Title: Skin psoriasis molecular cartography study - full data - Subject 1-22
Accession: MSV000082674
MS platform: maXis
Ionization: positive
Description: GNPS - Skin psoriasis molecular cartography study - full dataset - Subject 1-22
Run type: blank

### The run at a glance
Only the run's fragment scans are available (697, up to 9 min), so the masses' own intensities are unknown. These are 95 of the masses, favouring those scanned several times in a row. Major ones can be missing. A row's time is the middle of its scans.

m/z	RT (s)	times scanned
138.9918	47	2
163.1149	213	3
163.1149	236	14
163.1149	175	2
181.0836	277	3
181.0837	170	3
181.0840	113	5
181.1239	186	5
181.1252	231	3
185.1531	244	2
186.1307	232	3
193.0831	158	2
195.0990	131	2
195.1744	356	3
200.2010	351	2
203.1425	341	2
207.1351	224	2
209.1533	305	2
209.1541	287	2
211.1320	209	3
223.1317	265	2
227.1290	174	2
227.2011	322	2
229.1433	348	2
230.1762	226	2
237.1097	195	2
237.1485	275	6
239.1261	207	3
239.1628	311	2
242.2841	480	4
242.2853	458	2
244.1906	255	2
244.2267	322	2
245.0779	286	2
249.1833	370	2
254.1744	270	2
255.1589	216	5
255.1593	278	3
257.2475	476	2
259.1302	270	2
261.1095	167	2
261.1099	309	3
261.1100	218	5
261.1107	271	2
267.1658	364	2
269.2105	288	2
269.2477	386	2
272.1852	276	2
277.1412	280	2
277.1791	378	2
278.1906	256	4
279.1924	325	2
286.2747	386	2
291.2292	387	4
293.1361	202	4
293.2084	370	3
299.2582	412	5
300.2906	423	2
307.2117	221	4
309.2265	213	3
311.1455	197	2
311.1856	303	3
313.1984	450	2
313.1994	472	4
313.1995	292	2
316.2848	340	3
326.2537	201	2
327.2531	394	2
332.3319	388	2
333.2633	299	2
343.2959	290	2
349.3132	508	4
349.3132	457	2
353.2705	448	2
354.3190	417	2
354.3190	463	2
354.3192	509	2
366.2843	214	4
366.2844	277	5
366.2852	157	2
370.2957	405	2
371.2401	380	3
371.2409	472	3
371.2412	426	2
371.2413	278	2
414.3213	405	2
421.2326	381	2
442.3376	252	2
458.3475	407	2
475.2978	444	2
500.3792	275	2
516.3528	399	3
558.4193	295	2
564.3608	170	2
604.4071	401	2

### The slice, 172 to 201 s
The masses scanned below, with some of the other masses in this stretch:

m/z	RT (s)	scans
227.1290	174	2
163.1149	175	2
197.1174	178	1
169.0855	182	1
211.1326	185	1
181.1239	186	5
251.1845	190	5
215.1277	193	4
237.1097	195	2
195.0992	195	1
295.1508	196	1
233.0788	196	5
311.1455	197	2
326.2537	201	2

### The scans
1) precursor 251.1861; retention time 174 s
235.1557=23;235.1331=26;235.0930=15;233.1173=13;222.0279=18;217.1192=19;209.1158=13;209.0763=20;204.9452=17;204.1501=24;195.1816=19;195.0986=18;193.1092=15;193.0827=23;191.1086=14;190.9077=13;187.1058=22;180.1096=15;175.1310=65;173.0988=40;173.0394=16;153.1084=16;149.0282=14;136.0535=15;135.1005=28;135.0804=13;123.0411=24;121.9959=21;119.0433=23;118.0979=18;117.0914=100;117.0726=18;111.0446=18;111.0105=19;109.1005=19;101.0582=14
Best ion formula, uncertain: C12H27O5+. A better scan would help confirm this.

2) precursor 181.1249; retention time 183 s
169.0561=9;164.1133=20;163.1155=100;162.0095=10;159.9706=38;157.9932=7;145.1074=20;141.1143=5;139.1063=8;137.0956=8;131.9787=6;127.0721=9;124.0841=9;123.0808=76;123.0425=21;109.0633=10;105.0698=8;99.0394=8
Precursor loses H2O to 163.1155.

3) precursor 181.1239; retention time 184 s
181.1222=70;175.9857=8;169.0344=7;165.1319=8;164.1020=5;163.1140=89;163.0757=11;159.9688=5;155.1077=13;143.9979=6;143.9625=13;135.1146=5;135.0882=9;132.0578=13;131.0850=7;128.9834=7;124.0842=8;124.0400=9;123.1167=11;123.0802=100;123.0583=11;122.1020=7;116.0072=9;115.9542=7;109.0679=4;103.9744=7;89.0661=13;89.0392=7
Precursor loses H2O to 163.1140. Small ions: 155.1077 C9H15O2+, 123.1167 C9H15+.

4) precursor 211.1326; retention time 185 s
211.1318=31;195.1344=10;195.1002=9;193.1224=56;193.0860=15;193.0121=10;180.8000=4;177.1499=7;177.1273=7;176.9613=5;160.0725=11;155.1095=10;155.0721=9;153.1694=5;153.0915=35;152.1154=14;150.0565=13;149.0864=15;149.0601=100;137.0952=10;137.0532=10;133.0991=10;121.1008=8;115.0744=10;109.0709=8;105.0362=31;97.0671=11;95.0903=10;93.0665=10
Likely formula C12H18O3 ([M+H]+, ion C12H19O3+).
Peak assignments: 211.1318: C12H19O3+ precursor; 195.1002: C11H15O3+ (CH4 lost); 193.1224: C12H17O2+ (H2O lost); 153.0915: C9H13O2+ (C3H6O lost); 149.0601: C9H9O2+; 137.0952: C9H13O+ (C3H6O2 lost); 121.1008: C9H13+ (C3H6O3 lost); 115.0744: C6H11O2+ (C6H8O lost)

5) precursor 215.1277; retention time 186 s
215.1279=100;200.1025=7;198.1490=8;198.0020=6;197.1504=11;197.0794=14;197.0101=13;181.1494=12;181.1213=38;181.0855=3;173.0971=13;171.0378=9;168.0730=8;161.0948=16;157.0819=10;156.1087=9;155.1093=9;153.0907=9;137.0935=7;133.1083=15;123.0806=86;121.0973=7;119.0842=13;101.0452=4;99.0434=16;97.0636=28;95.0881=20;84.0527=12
Likely formula C11H18O4 ([M+H]+, ion C11H19O4+).

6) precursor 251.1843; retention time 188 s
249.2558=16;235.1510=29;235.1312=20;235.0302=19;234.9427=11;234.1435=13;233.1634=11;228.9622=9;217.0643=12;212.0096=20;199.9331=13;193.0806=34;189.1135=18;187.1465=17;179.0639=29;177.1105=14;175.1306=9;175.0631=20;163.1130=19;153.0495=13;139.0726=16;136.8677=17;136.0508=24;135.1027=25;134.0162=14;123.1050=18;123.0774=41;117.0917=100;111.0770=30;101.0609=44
Best ion formula, uncertain: C12H27O5+. A better scan would help confirm this.

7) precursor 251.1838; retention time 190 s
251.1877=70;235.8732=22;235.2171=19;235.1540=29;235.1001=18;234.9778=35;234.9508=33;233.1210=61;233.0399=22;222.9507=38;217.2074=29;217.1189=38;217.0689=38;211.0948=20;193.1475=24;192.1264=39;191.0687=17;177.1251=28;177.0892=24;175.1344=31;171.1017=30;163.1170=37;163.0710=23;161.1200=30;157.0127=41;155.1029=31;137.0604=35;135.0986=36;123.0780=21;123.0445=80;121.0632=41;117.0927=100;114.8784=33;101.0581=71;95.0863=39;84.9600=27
Best ion formula, uncertain: C12H27O5+. A better scan would help confirm this.

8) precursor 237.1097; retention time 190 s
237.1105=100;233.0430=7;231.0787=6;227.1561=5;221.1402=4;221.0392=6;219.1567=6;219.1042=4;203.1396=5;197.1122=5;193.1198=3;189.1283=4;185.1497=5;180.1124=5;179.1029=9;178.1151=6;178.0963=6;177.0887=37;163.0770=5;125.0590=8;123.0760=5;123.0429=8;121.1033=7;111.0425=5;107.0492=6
Best ion formula, uncertain: C11H18NaO4+. Another ion of the same compound would help confirm this.
Peak assignments: 237.1105: C11H18NaO4+ precursor; 193.1198: C10H18NaO2+ (CO2 lost); 179.1029: C9H16NaO2+ (C2H2O2 lost); 177.0887: C9H14NaO2+ (C2H4O2 lost); 125.0590: C7H9O2+; 123.0429: C7H7O2+; 111.0425: C4H8NaO2+; 107.0492: C7H7O+

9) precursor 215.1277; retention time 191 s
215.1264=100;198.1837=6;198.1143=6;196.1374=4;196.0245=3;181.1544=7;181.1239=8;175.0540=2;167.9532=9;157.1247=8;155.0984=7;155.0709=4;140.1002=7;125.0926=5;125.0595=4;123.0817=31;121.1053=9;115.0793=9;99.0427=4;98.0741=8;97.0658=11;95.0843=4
Best ion formula, uncertain: C11H19O4+. A better scan would help confirm this.

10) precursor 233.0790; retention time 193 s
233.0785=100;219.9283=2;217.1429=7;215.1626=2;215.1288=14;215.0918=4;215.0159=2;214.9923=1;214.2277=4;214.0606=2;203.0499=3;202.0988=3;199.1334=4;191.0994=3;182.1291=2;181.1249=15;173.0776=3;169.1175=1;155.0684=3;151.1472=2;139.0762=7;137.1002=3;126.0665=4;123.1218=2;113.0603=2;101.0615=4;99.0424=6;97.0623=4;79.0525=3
Best ion formula, uncertain: C11H14NaO4+. A better scan would help confirm this.

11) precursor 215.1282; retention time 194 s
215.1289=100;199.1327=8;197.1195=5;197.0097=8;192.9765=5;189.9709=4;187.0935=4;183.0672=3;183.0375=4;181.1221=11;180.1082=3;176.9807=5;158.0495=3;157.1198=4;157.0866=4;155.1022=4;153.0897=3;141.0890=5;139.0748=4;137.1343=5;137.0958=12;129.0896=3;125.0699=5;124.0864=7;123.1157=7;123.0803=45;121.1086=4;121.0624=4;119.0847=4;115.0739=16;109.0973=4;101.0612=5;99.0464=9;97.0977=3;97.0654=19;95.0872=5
Best ion formula, uncertain: C11H19O4+.

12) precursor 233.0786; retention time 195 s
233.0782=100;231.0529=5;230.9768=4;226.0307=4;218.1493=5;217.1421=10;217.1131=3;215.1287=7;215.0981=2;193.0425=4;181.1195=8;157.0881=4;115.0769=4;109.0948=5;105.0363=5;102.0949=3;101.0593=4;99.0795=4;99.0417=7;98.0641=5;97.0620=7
Best ion formula, uncertain: C11H14NaO4+. A better scan would help confirm this.

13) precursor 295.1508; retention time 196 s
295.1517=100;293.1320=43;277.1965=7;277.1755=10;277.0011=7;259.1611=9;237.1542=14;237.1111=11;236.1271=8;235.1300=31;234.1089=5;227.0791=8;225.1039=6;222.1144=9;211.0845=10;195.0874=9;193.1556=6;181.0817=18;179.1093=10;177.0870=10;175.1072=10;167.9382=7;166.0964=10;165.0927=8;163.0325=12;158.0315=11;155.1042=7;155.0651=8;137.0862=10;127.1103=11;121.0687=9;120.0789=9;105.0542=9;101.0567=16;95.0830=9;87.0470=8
Precursor loses C2H4O2 to 235.1300. Small ions: 105.0542 C4H9O3+.

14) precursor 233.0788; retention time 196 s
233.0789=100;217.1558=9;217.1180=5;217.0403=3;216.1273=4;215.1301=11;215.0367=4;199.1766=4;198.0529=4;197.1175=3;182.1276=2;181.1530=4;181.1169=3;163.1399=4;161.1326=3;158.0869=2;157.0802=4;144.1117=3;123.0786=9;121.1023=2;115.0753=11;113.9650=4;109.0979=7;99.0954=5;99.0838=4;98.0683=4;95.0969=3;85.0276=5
Best ion formula, uncertain: C11H14NaO4+. A better scan would help confirm this.

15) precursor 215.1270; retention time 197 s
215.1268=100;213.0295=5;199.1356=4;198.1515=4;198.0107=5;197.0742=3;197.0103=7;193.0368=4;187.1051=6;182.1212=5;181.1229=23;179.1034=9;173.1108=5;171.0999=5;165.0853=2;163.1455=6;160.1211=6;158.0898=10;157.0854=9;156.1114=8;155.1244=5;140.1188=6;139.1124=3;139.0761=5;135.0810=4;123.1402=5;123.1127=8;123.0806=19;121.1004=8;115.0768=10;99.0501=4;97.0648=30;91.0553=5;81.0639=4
Best ion formula, uncertain: C11H19O4+.

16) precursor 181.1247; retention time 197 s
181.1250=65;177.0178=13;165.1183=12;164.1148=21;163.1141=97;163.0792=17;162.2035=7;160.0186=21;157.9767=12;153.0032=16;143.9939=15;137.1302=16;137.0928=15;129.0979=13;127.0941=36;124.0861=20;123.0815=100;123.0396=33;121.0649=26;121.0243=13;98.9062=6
Precursor loses H2O to 163.1141, 3 H2O to 127.0941. Small ions: 123.0815 C8H11O+.

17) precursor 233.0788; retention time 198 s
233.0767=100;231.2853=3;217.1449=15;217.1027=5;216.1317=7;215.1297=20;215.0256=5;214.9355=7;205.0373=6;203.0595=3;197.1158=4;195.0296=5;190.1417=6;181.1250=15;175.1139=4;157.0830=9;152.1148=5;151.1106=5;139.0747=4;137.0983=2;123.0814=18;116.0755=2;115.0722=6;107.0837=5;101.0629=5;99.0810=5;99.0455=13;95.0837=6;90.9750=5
Best ion formula, uncertain: C11H14NaO4+. A better scan would help confirm this.

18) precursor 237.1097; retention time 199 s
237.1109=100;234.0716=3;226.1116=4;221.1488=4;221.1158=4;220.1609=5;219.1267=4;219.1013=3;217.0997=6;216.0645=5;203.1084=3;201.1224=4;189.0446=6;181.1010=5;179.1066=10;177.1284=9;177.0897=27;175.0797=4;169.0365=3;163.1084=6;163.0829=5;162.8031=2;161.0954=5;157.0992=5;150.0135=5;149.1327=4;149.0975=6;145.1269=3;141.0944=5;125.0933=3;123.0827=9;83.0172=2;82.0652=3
Best ion formula, uncertain: C11H18NaO4+.

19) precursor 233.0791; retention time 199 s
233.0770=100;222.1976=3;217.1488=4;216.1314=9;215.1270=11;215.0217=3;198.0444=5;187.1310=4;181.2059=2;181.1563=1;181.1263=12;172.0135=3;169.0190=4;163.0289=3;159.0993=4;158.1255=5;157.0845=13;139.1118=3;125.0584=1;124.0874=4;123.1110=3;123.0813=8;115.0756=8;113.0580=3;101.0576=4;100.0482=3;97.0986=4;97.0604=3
Best ion formula, uncertain: C11H14NaO4+. A better scan would help confirm this.

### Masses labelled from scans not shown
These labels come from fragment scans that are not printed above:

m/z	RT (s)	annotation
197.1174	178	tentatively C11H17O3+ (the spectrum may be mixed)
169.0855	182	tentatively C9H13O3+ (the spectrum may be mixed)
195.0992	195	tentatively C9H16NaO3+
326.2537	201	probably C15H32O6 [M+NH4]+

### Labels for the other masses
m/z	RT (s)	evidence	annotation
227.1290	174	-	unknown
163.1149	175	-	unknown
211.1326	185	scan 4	probably C12H18O3 [M+H]+
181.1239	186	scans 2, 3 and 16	unknown
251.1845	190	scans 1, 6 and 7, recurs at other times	tentatively C12H27O5+ (perhaps background, or a peak's tail)
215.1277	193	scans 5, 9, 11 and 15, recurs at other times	probably C11H18O4 [M+H]+ (perhaps background, or a peak's tail)
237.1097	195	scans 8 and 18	tentatively C11H18NaO4+
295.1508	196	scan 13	unknown
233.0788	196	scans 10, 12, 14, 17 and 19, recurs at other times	tentatively C11H14NaO4+ (perhaps background, or a peak's tail)
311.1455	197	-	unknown